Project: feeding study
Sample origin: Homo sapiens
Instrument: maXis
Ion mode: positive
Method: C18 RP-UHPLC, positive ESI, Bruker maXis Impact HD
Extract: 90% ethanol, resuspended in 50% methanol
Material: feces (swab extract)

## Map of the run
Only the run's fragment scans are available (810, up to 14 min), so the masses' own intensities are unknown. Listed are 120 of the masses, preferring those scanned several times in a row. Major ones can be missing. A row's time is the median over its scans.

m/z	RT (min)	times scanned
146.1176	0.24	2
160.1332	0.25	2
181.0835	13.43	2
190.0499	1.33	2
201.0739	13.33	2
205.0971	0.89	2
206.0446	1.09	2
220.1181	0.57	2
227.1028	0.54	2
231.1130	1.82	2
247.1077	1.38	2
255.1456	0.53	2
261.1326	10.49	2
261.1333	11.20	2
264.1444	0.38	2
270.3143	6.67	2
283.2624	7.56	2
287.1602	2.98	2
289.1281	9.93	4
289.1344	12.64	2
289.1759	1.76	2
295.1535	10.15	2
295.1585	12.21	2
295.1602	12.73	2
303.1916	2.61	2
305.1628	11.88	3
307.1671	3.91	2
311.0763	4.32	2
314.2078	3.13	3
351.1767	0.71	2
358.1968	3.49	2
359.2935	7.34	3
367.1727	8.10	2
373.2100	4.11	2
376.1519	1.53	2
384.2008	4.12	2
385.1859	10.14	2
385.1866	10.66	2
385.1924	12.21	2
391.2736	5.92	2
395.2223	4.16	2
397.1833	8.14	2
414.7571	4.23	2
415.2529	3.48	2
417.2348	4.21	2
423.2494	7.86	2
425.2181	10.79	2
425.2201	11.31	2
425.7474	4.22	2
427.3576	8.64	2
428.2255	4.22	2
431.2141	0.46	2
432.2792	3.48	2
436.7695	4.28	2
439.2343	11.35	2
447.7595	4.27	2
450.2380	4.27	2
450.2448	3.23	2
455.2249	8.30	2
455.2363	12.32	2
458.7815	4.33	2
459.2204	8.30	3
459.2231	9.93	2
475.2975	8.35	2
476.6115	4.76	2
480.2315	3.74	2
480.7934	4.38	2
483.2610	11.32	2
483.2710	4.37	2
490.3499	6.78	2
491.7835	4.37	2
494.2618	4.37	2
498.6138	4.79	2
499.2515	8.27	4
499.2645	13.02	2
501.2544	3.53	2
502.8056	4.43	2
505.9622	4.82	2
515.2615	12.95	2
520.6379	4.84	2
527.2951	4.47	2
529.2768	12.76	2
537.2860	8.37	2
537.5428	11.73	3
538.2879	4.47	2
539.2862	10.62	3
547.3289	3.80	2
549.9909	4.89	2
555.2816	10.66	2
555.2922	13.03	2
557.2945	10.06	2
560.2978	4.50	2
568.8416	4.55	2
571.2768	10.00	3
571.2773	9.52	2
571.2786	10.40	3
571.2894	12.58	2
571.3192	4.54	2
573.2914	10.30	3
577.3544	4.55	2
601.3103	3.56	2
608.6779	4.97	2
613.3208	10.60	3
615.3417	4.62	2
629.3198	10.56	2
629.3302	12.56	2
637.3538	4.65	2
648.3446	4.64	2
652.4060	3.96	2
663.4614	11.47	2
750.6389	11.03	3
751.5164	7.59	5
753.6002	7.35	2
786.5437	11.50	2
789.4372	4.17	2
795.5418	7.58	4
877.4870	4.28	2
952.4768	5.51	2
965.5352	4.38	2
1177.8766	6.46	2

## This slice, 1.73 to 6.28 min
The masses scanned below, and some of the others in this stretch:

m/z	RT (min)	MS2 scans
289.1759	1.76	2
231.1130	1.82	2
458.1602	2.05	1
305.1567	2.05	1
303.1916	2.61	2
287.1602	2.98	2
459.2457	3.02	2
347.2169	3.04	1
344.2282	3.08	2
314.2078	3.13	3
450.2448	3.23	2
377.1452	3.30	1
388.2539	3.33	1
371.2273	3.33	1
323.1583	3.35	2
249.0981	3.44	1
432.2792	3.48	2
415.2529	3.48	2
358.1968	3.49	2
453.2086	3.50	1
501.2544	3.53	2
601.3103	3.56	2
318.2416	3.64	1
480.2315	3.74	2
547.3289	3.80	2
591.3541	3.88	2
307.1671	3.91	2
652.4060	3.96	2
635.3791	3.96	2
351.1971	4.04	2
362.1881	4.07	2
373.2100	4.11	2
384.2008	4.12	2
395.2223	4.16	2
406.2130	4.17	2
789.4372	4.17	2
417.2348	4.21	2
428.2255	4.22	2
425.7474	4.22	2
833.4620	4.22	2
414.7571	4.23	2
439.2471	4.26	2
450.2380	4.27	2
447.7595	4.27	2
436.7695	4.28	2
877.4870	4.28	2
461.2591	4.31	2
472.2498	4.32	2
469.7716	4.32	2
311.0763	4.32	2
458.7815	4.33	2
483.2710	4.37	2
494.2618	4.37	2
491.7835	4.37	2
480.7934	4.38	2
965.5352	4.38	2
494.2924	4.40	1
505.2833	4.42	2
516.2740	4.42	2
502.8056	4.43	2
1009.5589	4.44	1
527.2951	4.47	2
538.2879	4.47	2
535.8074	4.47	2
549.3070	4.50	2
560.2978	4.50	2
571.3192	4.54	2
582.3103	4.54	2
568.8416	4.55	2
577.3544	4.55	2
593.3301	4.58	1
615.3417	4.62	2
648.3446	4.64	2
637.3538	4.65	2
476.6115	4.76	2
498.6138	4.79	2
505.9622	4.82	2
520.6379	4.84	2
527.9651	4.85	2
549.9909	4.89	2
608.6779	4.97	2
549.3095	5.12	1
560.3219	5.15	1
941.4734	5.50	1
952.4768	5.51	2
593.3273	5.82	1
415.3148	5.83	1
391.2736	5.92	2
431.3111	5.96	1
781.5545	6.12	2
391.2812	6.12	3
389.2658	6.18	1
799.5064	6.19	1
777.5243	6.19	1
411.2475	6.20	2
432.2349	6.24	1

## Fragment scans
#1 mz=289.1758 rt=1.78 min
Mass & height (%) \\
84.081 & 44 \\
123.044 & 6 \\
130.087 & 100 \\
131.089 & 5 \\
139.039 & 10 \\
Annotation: Likely formula C13H24N2O5 ([M+H]+, ion C13H25N2O5+). Confidence 0.90. Likely class: Carboxylic acids and derivatives. A better scan would help confirm this.
Peak formulas, by exact mass:
139.039 C7H7O3+
130.087 C6H12NO2+
123.044 C7H7O2+
84.081 C5H10N+

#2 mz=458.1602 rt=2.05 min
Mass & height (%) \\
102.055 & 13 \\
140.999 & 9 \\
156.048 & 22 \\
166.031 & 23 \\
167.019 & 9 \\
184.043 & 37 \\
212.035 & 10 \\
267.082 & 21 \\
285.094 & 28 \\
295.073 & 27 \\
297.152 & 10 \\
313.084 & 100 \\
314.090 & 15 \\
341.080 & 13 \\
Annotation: Ion formula probably C19H28N3O8S+. Confidence 0.60.
Peak formulas, by exact mass:
341.080 C14H17N2O6S+
167.019 C4H7O7+
166.031 C8H8NOS+
156.048 C7H10NOS+
140.999 C6H5O2S+
102.055 C4H8NO2+

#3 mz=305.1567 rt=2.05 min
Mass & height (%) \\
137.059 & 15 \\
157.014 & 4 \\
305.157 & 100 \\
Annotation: Tentatively Hexaethylene glycol, OCCOCCOCCOCCOCCOCCO (C12H26O7, [M+Na]+). This ion alone may not settle the call. Confidence 0.64.
Peak formulas, by exact mass:
305.157 precursor
137.059 C8H9O2+

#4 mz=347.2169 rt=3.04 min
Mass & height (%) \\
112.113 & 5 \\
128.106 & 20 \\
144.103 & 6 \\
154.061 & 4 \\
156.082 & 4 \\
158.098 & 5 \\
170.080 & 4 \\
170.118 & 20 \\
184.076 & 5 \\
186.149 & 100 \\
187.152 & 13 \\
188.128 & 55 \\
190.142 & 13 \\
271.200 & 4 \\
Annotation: Likely formula C16H30N2O6 ([M+H]+, ion C16H31N2O6+). A better scan would help confirm this. Confidence 0.81.
Peak formulas, by exact mass:
271.200 C14H27N2O3+ (C2H4O3 lost)
190.142 C9H20NO3+
188.128 C9H18NO3+
186.149 C10H20NO2+
184.076 C12H10NO+
170.118 C9H16NO2+
170.080 C8H12NO3+
158.098 C11H12N+
156.082 C11H10N+
144.103 C7H14NO2+
128.106 C7H14NO+
112.113 C7H14N+

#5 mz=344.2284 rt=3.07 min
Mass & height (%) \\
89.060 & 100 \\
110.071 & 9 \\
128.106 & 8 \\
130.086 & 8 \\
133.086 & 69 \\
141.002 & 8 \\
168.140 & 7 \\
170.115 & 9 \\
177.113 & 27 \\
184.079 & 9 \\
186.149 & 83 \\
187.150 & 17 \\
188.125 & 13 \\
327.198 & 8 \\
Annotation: Ion formula probably C14H34NO8+. Confidence 0.76.
Peak formulas, by exact mass:
327.198 C14H31O8+ (NH3 lost)
186.149 C10H20NO2+
184.079 C5H14NO6+
177.113 C8H17O4+
168.140 C10H18NO+
133.086 C6H13O3+
89.060 C4H9O2+

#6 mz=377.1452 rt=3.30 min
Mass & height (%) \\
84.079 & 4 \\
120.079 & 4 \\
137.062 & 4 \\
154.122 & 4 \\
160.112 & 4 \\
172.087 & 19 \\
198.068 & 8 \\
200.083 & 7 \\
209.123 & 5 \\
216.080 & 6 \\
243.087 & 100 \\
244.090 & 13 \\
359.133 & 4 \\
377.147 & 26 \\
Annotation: [M+H]+ of C17H20N4O6, probably Riboflavin, Cc1cc2nc3c(=O)[nH]c(=O)nc-3n(CC(O)C(O)C(O)CO)c2cc1C. Confidence 0.90. Likely class: Pteridines and derivatives.
Candidates for C17H20N4O6 [M+H]+, with the chance of each:
Riboflavin, Cc1cc2nc3c(=O)[nH]c(=O)nc-3n(CC(O)C(O)C(O)CO)c2cc1C 0.90
other 0.10
Peak formulas, by exact mass:
377.147 precursor
359.133 C17H19N4O5+ (H2O lost)
216.080 C16H10N+
172.087 C10H10N3+
160.112 C11H14N+
154.122 C9H16NO+
120.079 C8H10N+
84.079 C5H10N+

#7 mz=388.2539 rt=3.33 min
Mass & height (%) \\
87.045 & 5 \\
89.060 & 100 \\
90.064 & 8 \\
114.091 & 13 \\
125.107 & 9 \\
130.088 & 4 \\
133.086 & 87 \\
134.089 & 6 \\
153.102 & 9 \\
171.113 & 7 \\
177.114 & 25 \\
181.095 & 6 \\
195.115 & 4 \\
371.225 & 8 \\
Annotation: [M+NH4]+ of C16H34O9, probably Octaethylene glycol, OCCOCCOCCOCCOCCOCCOCCOCCO. Confidence 0.83. Likely class: Organooxygen compounds. A better scan would help confirm this.
Candidates for C16H34O9 [M+NH4]+, with the chance of each:
Octaethylene glycol, OCCOCCOCCOCCOCCOCCOCCOCCO 0.83
other 0.17
Peak formulas, by exact mass:
371.225 C16H35O9+ (NH3 lost)
195.115 C15H15+
177.114 C8H17O4+
133.086 C6H13O3+
89.060 C4H9O2+
87.045 C4H7O2+

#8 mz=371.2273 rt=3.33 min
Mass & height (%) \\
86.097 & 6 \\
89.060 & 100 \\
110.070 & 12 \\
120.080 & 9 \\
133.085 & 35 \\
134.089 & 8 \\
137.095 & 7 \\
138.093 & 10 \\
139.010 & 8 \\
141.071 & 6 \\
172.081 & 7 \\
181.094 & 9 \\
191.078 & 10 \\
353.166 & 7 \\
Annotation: Appears at about the same time as scan 7, and the two masses fit one molecule, C16H34O9, as [M+NH4]+ there and [M+H]+ here. That would make the ion C16H35O9+.
Peak formulas, by exact mass:
141.071 C11H9+
137.095 C9H13O+
133.085 C6H13O3+
89.060 C4H9O2+

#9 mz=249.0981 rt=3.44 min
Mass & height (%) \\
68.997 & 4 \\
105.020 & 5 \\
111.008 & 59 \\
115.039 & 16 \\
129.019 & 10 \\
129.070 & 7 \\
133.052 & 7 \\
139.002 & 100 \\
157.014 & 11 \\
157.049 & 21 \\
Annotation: Likely formula C10H16O7 ([M+H]+, ion C10H17O7+). Much of the strong signal is not assigned to this ion.

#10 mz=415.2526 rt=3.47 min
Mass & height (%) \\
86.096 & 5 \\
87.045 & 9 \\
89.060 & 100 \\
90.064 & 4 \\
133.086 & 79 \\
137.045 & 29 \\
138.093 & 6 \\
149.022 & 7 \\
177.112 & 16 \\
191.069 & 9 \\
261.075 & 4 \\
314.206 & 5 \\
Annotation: [M+H]+ of C18H38O10, probably Nonaethylene glycol, OCCOCCOCCOCCOCCOCCOCCOCCOCCO. Confidence 0.72. Likely class: Organooxygen compounds.
Candidates for C18H38O10 [M+H]+, with the chance of each:
Nonaethylene glycol, OCCOCCOCCOCCOCCOCCOCCOCCOCCO 0.72
other 0.28
Peak formulas, by exact mass:
191.069 C11H11O3+
177.112 C8H17O4+
149.022 C8H5O3+
137.045 C4H9O5+
133.086 C6H13O3+
89.060 C4H9O2+
87.045 C4H7O2+

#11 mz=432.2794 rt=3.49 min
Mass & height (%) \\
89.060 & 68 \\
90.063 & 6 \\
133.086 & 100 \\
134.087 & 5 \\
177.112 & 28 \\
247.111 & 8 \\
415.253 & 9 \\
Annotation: Appears at about the same time as scan 10, and the two masses fit one molecule, C18H38O10, as [M+H]+ there and [M+NH4]+ here. [M+NH4]+ of C18H38O10, probably Nonaethylene glycol, OCCOCCOCCOCCOCCOCCOCCOCCOCCO. Confidence 0.85. Likely class: Organooxygen compounds.
Candidates for C18H38O10 [M+NH4]+, with the chance of each:
Nonaethylene glycol, OCCOCCOCCOCCOCCOCCOCCOCCOCCO 0.85
other 0.15
Peak formulas, by exact mass:
415.253 C18H39O10+ (NH3 lost)
177.112 C8H17O4+
133.086 C6H13O3+
89.060 C4H9O2+

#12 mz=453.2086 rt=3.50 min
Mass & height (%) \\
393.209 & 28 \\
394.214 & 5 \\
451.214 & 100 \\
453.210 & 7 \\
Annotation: Comes out with scan 10, and together they fit one molecule, C18H38O10, as [M+H]+ there and [M+K]+ here. That would make the ion C18H38KO10+.

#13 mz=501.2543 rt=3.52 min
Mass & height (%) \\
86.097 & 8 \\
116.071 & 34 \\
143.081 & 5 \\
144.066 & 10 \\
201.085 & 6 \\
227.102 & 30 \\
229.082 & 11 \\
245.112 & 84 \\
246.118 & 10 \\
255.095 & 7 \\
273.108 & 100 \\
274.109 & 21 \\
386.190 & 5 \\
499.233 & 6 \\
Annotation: Likely formula C22H36N4O9 ([M+H]+, ion C22H37N4O9+). Confidence 0.89.
Candidates for C22H36N4O9 [M+H]+, with the chance of each:
CCC(C)C(NC(=O)C(CCC(=O)O)NC(=O)C(NC(C)=O)C(C)O)C(=O)N1CCCC1C(=O)O (in silico) 0.12
other 0.88
Peak formulas, by exact mass:
386.190 C17H28N3O7+
273.108 C11H17N2O6+
245.112 C10H17N2O5+
229.082 C9H13N2O5+
227.102 C10H15N2O4+
201.085 C8H13N2O4+
144.066 C6H10NO3+
143.081 C6H11N2O2+
116.071 C5H10NO2+
86.097 C5H12N+

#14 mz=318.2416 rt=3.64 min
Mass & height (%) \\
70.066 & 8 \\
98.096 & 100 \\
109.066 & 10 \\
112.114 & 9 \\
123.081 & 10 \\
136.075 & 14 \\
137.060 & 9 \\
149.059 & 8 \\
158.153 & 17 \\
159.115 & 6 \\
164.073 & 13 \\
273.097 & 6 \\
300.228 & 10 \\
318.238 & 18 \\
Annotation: Likely formula C20H31NO2 ([M+H]+, ion C20H32NO2+). Confidence 0.71.
Peak formulas, by exact mass:
159.115 C12H15+
158.153 C9H20NO+
149.059 C9H9O2+
137.060 C8H9O2+
136.075 C8H10NO+
123.081 C8H11O+
109.066 C7H9O+
98.096 C6H12N+
70.066 C4H8N+

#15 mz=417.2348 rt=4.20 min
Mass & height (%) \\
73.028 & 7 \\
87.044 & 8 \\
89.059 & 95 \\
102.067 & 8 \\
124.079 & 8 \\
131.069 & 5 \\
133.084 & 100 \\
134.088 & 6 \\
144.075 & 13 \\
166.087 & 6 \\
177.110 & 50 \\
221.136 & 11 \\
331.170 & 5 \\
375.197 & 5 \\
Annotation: Reads as magnesium adduct ion (MgC13H37N4O9+). Confidence 0.59.

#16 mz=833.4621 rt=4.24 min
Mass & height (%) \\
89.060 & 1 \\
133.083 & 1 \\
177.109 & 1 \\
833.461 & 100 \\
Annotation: Ion formula probably C36H74NaO19+. This ion alone may not settle the call.

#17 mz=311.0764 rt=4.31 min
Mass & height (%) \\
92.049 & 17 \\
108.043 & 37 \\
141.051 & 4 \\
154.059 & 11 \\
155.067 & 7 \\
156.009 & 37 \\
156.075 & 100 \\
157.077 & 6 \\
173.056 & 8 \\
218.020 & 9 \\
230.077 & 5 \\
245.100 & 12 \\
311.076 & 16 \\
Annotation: [M+H]+ of C12H14N4O4S; a weak lead is Sulfadimethoxine, COc1cc(NS(=O)(=O)c2ccc(N)cc2)nc(OC)n1 or something close to it. A better scan would help confirm this. Confidence 0.58.
Candidates for C12H14N4O4S [M+H]+, with the chance of each:
Sulfadimethoxine, COc1cc(NS(=O)(=O)c2ccc(N)cc2)nc(OC)n1 0.20
Sulfadoxine, COc1ncnc(NS(=O)(=O)c2ccc(N)cc2)c1OC 0.06
other 0.74
Peak formulas, by exact mass:
173.056 C6H9N2O4+
156.075 C6H10N3O2+
108.043 C6H6NO+
92.049 C6H6N+

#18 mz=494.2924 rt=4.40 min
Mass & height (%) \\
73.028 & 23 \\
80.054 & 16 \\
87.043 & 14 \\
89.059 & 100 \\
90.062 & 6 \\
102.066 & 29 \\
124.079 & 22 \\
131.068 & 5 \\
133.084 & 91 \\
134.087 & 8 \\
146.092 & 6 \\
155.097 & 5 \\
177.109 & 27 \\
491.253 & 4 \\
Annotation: Ion formula probably C27H44NO5S+. A better scan would help confirm this. Confidence 0.83.
Peak formulas, by exact mass:
131.068 C6H11O3+
87.043 C4H7O2+
73.028 C3H5O2+

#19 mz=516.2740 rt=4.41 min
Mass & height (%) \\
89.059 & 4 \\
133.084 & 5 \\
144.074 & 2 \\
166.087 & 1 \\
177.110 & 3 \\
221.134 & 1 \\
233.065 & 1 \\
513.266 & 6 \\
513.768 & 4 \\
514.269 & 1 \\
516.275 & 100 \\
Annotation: Ion formula probably C27H43NNaO5S+. This ion alone may not settle the call.

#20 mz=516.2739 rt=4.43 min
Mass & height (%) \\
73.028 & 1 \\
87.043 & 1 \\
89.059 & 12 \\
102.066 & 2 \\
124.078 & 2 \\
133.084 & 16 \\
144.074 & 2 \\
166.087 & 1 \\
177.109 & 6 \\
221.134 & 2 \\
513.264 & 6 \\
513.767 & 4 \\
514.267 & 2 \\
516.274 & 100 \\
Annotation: Ion formula probably C27H43NNaO5S+. This ion alone may not settle the call. Confidence 0.68.
Peak formulas, by exact mass:
87.043 C4H7O2+
73.028 C3H5O2+

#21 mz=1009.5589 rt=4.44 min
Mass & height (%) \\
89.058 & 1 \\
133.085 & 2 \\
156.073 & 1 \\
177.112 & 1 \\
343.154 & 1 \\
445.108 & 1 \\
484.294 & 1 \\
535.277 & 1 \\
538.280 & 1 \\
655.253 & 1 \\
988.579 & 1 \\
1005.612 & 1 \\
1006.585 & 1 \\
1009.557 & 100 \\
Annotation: Ion formula probably C42H89O26+. This ion alone may not settle the call.

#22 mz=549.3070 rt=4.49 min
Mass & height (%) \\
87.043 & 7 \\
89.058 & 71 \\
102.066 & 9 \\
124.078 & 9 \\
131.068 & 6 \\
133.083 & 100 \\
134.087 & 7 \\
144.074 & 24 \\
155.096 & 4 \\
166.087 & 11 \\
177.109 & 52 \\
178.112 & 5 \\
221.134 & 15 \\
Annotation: Ion formula probably C23H49O14+. Much of the strong signal is not assigned to this ion.

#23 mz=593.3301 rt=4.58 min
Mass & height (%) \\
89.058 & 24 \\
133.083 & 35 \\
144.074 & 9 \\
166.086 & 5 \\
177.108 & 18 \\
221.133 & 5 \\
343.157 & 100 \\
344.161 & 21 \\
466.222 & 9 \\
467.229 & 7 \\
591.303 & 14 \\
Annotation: Likely formula C33H44N4O6 ([M+H]+, ion C33H45N4O6+). A better scan would help confirm this. Confidence 0.75.
Candidates for C33H44N4O6 [M+H]+, with the chance of each:
Urobilinogen, CCC1=C(C)C(Cc2[nH]c(Cc3[nH]c(CC4NC(=O)C(C)=C4CC)c(C)c3CCC(=O)O)c(CCC(=O)O)c2C)NC1=O 0.33
CCC1=C(C)C(CC2=C(C)C(CCC(=O)O)C(=Cc3[nH]c(C=C4N=C(O)C(C)C4CC)c(C)c3CCC(=O)O)N2)NC1=O 0.03
other 0.64
Peak formulas, by exact mass:
466.222 C27H32NO6+
221.133 C17H17+
166.086 C9H12NO2+

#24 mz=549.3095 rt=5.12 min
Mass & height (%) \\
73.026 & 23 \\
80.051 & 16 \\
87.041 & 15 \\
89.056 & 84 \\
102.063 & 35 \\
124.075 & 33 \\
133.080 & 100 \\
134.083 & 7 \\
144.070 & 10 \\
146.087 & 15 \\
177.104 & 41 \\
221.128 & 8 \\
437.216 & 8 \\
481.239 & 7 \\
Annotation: Ion formula probably C23H49O14+. A better scan would help confirm this. Much of the strong signal is not assigned to this ion.

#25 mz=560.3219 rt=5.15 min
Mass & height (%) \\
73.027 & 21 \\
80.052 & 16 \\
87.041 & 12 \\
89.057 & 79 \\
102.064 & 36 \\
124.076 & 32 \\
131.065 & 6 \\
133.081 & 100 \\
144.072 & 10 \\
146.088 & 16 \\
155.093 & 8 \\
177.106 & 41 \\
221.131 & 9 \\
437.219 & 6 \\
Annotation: Ion formula probably C29H47NNaO8+. This ion alone may not settle the call.

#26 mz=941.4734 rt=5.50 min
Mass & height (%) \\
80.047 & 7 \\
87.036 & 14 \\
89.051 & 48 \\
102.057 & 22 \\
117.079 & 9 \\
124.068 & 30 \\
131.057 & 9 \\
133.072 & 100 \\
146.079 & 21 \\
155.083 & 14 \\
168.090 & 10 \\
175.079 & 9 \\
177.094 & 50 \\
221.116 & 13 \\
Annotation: Ion formula probably C48H77O14S2+. This ion alone may not settle the call. Much of the strong signal is not assigned to this ion.

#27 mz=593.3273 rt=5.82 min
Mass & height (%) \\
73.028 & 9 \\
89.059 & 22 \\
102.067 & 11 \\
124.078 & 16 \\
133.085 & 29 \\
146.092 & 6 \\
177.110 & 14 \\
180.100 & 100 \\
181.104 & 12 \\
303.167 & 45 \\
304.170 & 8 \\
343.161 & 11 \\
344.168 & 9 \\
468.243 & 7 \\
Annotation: Tentatively Urobilinogen, CCC1=C(C)C(Cc2[nH]c(Cc3[nH]c(CC4NC(=O)C(C)=C4CC)c(C)c3CCC(=O)O)c(CCC(=O)O)c2C)NC1=O (C33H44N4O6, [M+H]+). Confidence 0.59. Likely class: Tetrapyrroles and derivatives.
Candidates for C33H44N4O6 [M+H]+, with the chance of each:
Urobilinogen, CCC1=C(C)C(Cc2[nH]c(Cc3[nH]c(CC4NC(=O)C(C)=C4CC)c(C)c3CCC(=O)O)c(CCC(=O)O)c2C)NC1=O 0.59
CCC1=C(C)C(Cc2[nH]c(Cc3[nH]c(CC4NC(=O)C(CC)=C4C)c(C)c3CCC(=O)O)c(CCC(=O)O)c2C)NC1=O 0.08
other 0.33
Peak formulas, by exact mass:
468.243 C26H34N3O5+
146.092 C5H12N3O2+
102.067 C3H8N3O+
73.028 C3H5O2+

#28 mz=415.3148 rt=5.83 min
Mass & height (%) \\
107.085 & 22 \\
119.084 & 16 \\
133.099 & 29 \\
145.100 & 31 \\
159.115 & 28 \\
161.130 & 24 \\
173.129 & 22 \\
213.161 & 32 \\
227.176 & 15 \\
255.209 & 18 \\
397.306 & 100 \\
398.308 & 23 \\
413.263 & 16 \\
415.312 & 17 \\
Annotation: [M+H-2H2O]+ of C27H46O5; a weak lead is trihydroxycholestanoic acid, CC(CCCC(C)C1CCC2C3C(O)CC4CC(O)CCC4(C)C3CC(O)C12C)C(=O)O or something close to it. A better scan would help confirm this. Confidence 0.66.
Candidates for C27H46O5 [M+H-2H2O]+, with the chance of each:
trihydroxycholestanoic acid, CC(CCCC(C)C1CCC2C3C(O)CC4CC(O)CCC4(C)C3CC(O)C12C)C(=O)O 0.15
CC(CCCC(C)C1CC(O)C2C3C(O)CC4CC(O)CCC4(C)C3CCC12C)C(=O)O 0.04
CCC1C(O)C2C(CC(O)C3(C)C(C(C)CC(C)C(=O)O)CCC23)C2(C)CCC(O)CC12 0.03
other 0.78
Peak formulas, by exact mass:
397.306 C27H41O2+ (H2O lost)
255.209 C19H27+
213.161 C16H21+
161.130 C12H17+
159.115 C12H15+
145.100 C11H13+
119.084 C9H11+
107.085 C8H11+

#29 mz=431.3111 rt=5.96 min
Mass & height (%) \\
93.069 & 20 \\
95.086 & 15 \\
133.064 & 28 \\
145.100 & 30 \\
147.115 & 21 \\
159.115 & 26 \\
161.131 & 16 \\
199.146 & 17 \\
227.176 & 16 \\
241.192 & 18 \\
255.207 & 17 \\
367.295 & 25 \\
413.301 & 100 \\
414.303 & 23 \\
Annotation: Likely CC(CCCC(CO)C(=O)O)C1CCC2C3C(O)CC4CC(O)CCC4(C)C3CC(O)C12C or a close isomer (C27H46O6, [M+H-2H2O]+). Confidence 0.87.
Candidates for C27H46O6 [M+H-2H2O]+, with the chance of each:
CC(CCCC(CO)C(=O)O)C1CCC2C3C(O)CC4CC(O)CCC4(C)C3CC(O)C12C 0.31
CC(CCC(O)C(C)C(=O)O)C1CCC2C3C(O)CC4CC(O)CCC4(C)C3CC(O)C12C 0.07
CC(CC(O)CC(C)C1CCC2C3C(O)CC4CC(O)CCC4(C)C3CC(O)C12C)C(=O)O 0.04
other 0.58
Peak formulas, by exact mass:
413.301 C27H41O3+ (H2O lost)
367.295 C26H39O+ (CH2O2 + H2O lost)
255.207 C19H27+
241.192 C18H25+
199.146 C15H19+
161.131 C12H17+
159.115 C12H15+
147.115 C11H15+
145.100 C11H13+
133.064 C9H9O+
95.086 C7H11+
93.069 C7H9+

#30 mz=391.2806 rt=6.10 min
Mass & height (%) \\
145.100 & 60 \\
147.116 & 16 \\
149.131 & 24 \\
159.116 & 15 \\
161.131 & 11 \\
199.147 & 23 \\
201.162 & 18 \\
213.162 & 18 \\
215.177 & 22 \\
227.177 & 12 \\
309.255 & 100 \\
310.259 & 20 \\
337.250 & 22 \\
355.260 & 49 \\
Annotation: Likely formula C24H38O4 ([M+H]+, ion C24H39O4+). Confidence 0.84. Likely class: Steroids and steroid derivatives. A better scan would help confirm this.
Peak formulas, by exact mass:
355.260 C24H35O2+ (2 H2O lost)
337.250 C24H33O+ (3 H2O lost)
309.255 C23H33+
227.177 C17H23+
215.177 C16H23+
213.162 C16H21+
201.162 C15H21+
199.147 C15H19+
161.131 C12H17+
159.116 C12H15+
149.131 C11H17+
147.116 C11H15+
145.100 C11H13+

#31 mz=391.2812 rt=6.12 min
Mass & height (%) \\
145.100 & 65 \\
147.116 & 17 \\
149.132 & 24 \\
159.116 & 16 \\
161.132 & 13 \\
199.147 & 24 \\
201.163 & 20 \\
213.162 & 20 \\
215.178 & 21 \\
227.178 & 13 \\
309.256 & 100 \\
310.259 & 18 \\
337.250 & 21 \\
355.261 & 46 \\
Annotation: Likely formula C24H38O4 ([M+H]+, ion C24H39O4+). Confidence 0.85. Likely class: Steroids and steroid derivatives. A better scan would help confirm this.
Peak formulas, by exact mass:
355.261 C24H35O2+ (2 H2O lost)
337.250 C24H33O+ (3 H2O lost)
309.256 C23H33+
227.178 C17H23+
215.178 C16H23+
213.162 C16H21+
201.163 C15H21+
199.147 C15H19+
161.132 C12H17+
159.116 C12H15+
149.132 C11H17+
147.116 C11H15+
145.100 C11H13+

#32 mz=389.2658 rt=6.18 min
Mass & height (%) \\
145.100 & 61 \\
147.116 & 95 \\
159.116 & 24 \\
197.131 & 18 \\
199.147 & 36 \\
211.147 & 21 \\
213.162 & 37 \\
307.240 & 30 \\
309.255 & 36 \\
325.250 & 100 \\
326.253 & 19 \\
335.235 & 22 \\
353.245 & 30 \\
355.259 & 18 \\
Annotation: Ion formula probably C24H37O4+. A better scan would help confirm this. Confidence 0.77.
Candidates for C24H36O4 [M+H]+, with the chance of each:
3,12-Diketocholanic acid, CC(CCC(=O)O)C1CCC2C3CCC4CC(=O)CCC4(C)C3CC(=O)C12C 0.34
other 0.66
Peak formulas, by exact mass:
353.245 C24H33O2+ (2 H2O lost)
335.235 C24H31O+ (3 H2O lost)
325.250 C23H33O+ (CH2O2 + H2O lost)
309.255 C23H33+ (CH4O4 lost)
307.240 C23H31+
213.162 C16H21+
211.147 C16H19+
199.147 C15H19+
197.131 C15H17+
159.116 C12H15+
147.116 C11H15+
145.100 C11H13+

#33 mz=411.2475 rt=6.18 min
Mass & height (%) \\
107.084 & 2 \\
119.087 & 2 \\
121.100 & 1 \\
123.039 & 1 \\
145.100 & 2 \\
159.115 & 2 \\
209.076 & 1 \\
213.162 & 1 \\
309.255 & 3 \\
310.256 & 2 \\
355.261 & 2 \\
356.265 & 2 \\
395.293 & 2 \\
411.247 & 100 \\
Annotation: Likely formula C24H36O4 ([M+Na]+, ion C24H36NaO4+). Confidence 0.92. Likely class: Steroids and steroid derivatives. A better scan would help confirm this.
Candidates for C24H36O4 [M+Na]+, with the chance of each:
3,12-Diketocholanic acid, CC(CCC(=O)O)C1CCC2C3CCC4CC(=O)CCC4(C)C3CC(=O)C12C 0.40
7alpha-hydroxy-3-oxochol-4-en-24-oate, CC(CCC(=O)O)C1CCC2C3C(O)CC4=CC(=O)CCC4(C)C3CCC12C 0.20
3,6-Diketocholanic acid, CC(CCC(=O)O)C1CCC2C3CC(=O)C4CC(=O)CCC4(C)C3CCC12C 0.07
other 0.33
Peak formulas, by exact mass:
411.247 precursor
209.076 C9H14NaO4+
119.087 C9H11+

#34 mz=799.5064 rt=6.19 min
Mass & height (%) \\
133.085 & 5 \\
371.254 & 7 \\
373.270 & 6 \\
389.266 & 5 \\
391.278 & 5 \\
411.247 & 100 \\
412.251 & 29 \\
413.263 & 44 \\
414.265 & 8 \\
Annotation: Comes out with scan 33, and the two masses fit one molecule, C24H36O4, as [M+Na]+ there and [2M+Na]+ here. So this ion is probably C48H72NaO8+.
Peak formulas, by exact mass:
413.263 C24H38NaO4+
391.278 C22H40NaO4+

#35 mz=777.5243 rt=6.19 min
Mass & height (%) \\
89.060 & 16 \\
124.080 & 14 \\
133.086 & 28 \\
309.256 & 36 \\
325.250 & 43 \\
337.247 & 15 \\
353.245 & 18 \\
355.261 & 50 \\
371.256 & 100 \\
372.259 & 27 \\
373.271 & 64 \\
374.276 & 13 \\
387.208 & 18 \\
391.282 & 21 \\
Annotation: Ion formula probably C48H73O8+. A better scan would help confirm this. Confidence 0.88.
Peak formulas, by exact mass:
391.282 C24H39O4+
387.208 C30H27+
373.271 C24H37O3+
371.256 C24H35O3+
355.261 C24H35O2+
353.245 C24H33O2+
325.250 C23H33O+
309.256 C23H33+

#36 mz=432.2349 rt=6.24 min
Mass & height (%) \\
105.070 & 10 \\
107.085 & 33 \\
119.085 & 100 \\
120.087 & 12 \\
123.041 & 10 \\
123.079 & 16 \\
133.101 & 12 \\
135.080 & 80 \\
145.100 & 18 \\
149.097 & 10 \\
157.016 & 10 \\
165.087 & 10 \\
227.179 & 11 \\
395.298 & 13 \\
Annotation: Ion formula probably C24H34NO6+. Confidence 0.84.
Peak formulas, by exact mass:
227.179 C17H23+
149.097 C10H13O+
145.100 C11H13+
135.080 C9H11O+
133.101 C10H13+
123.079 C8H11O+
119.085 C9H11+
107.085 C8H11+
105.070 C8H9+

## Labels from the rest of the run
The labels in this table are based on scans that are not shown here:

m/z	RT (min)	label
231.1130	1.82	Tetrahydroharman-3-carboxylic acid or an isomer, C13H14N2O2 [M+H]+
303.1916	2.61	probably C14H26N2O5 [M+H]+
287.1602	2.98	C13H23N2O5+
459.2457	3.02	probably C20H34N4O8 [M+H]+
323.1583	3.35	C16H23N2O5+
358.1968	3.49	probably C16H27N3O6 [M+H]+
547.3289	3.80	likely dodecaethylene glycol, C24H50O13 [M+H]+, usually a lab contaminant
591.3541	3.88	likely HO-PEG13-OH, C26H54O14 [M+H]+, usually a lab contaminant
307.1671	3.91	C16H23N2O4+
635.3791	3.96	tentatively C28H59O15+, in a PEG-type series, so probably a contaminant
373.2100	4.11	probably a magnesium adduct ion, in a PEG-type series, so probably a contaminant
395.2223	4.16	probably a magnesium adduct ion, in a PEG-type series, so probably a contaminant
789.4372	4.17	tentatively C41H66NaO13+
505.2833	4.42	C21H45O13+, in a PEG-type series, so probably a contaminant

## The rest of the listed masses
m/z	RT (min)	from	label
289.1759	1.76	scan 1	probably C13H24N2O5 [M+H]+
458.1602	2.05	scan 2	tentatively C19H28N3O8S+
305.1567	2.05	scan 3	tentatively Hexaethylene glycol, C12H26O7 [M+Na]+, usually a lab contaminant
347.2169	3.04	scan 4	probably C16H30N2O6 [M+H]+
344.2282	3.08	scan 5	tentatively C14H34NO8+
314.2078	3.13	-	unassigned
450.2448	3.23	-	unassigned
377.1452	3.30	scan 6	likely Riboflavin, C17H20N4O6 [M+H]+
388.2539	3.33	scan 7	likely Octaethylene glycol, C16H34O9 [M+NH4]+, usually a lab contaminant
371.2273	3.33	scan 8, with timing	probably [M+H]+ of the molecule that gives 388.2539 (likely Octaethylene glycol), usually a lab contaminant
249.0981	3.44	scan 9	probably C10H16O7 [M+H]+ (the spectrum may be mixed)
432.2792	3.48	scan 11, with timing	probably [M+NH4]+ of the molecule that gives 415.2529 (likely Nonaethylene glycol), usually a lab contaminant
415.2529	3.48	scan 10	likely Nonaethylene glycol, C18H38O10 [M+H]+, usually a lab contaminant
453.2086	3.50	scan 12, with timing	probably [M+K]+ of the molecule that gives 415.2529 (likely Nonaethylene glycol), usually a lab contaminant
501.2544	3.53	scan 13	probably C22H36N4O9 [M+H]+
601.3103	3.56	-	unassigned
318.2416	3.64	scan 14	probably C20H31NO2 [M+H]+
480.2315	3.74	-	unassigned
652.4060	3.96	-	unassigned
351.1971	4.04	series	probably a PEG-type polymer or detergent, one of a series with steps of C2H4O
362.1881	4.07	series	probably a PEG-type polymer or detergent, one of a series with steps of C2H4O
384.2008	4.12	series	probably a PEG-type polymer or detergent, one of a series with steps of C2H4O
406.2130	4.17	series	probably a PEG-type polymer or detergent, one of a series with steps of C2H4O
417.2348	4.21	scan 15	probably a magnesium adduct ion, in a PEG-type series, so probably a contaminant
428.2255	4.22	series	probably a PEG-type polymer or detergent, one of a series with steps of C2H4O
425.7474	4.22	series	probably a PEG-type polymer or detergent, one of a series with steps of C2H4O
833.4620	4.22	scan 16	tentatively C36H74NaO19+
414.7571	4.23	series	probably a PEG-type polymer or detergent, one of a series with steps of C2H4O
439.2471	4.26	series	probably a PEG-type polymer or detergent, one of a series with steps of C2H4O
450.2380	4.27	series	probably a PEG-type polymer or detergent, one of a series with steps of C2H4O
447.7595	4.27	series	probably a PEG-type polymer or detergent, one of a series with steps of C2H4O
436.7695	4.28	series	probably a PEG-type polymer or detergent, one of a series with steps of C2H4O
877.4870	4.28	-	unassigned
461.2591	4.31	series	probably a PEG-type polymer or detergent, one of a series with steps of C2H4O
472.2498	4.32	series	probably a PEG-type polymer or detergent, one of a series with steps of C2H4O
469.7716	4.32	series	probably a PEG-type polymer or detergent, one of a series with steps of C2H4O
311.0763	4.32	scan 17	tentatively Sulfadimethoxine or an isomer, C12H14N4O4S [M+H]+, often an added standard
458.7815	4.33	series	probably a PEG-type polymer or detergent, one of a series with steps of C2H4O
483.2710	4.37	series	probably a PEG-type polymer or detergent, one of a series with steps of C2H4O
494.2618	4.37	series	probably a PEG-type polymer or detergent, one of a series with steps of C2H4O
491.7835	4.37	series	probably a PEG-type polymer or detergent, one of a series with steps of C2H4O
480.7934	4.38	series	probably a PEG-type polymer or detergent, one of a series with steps of C2H4O
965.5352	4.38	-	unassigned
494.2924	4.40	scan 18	tentatively C27H44NO5S+
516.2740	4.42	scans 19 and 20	tentatively C27H43NNaO5S+, in a PEG-type series, so probably a contaminant
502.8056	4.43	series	probably a PEG-type polymer or detergent, one of a series with steps of C2H4O
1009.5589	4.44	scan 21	tentatively C42H89O26+
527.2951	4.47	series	probably a PEG-type polymer or detergent, one of a series with steps of C2H4O
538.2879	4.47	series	probably a PEG-type polymer or detergent, one of a series with steps of C2H4O
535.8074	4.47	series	probably a PEG-type polymer or detergent, one of a series with steps of C2H4O
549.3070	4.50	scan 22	tentatively C23H49O14+ (the spectrum may be mixed), in a PEG-type series, so probably a contaminant
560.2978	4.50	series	probably a PEG-type polymer or detergent, one of a series with steps of C2H4O
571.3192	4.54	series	probably a PEG-type polymer or detergent, one of a series with steps of C2H4O
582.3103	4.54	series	probably a PEG-type polymer or detergent, one of a series with steps of C2H4O
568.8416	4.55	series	probably a PEG-type polymer or detergent, one of a series with steps of C2H4O
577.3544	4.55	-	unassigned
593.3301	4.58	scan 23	probably C33H44N4O6 [M+H]+
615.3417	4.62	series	probably a PEG-type polymer or detergent, one of a series with steps of C2H4O
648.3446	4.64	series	probably a PEG-type polymer or detergent, one of a series with steps of C2H4O
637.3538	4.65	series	probably a PEG-type polymer or detergent, one of a series with steps of C2H4O
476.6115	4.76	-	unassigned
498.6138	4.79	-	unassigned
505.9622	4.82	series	probably a PEG-type polymer or detergent, one of a series with steps of C2H4O
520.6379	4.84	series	probably a PEG-type polymer or detergent, one of a series with steps of C2H4O
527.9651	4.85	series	probably a PEG-type polymer or detergent, one of a series with steps of C2H4O
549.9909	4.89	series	probably a PEG-type polymer or detergent, one of a series with steps of C2H4O
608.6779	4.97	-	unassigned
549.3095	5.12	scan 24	tentatively C23H49O14+ (the spectrum may be mixed)
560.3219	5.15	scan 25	tentatively C29H47NNaO8+
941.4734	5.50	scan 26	tentatively C48H77O14S2+ (the spectrum may be mixed)
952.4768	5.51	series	probably a PEG-type polymer or detergent, one of a series with steps of C2H4O
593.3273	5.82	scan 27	tentatively Urobilinogen, C33H44N4O6 [M+H]+
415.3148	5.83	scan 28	tentatively trihydroxycholestanoic acid or an isomer, C27H46O5 [M+H-2H2O]+
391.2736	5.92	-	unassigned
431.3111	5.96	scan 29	likely CC(CCCC(CO)C(=O)O)C1CCC2C3C(O)CC4CC(O)CCC4(C)C3CC(O)C12C or an isomer, C27H46O6 [M+H-2H2O]+
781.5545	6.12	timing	probably [2M+H]+ of the molecule that gives 391.2812 (C24H38O4)
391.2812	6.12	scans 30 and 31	probably C24H38O4 [M+H]+
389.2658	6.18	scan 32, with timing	probably [M+H]+ of the molecule that gives 411.2475 (C24H36O4)
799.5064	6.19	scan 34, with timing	probably [2M+Na]+ of the molecule that gives 411.2475 (C24H36O4)
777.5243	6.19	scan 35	tentatively C48H73O8+
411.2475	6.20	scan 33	probably C24H36O4 [M+Na]+
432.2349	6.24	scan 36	tentatively C24H34NO6+

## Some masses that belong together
- At 3.33 min, 2 masses probably come from one molecule, likely Octaethylene glycol (C16H34O9), usually a lab contaminant: 388.2539 [M+NH4]+ and 371.2273 [M+H]+.
- At 3.48 min, 3 masses probably come from one molecule, likely Nonaethylene glycol (C18H38O10), usually a lab contaminant: 415.2529 [M+H]+, 432.2792 [M+NH4]+ and 453.2086 [M+K]+.
- At 6.12 min, 2 masses probably come from one molecule, C24H38O4: 391.2812 [M+H]+ and 781.5545 [2M+H]+.
- At 6.20 min, 3 masses probably come from one molecule, C24H36O4: 411.2475 [M+Na]+, 389.2658 [M+H]+ and 799.5064 [2M+Na]+.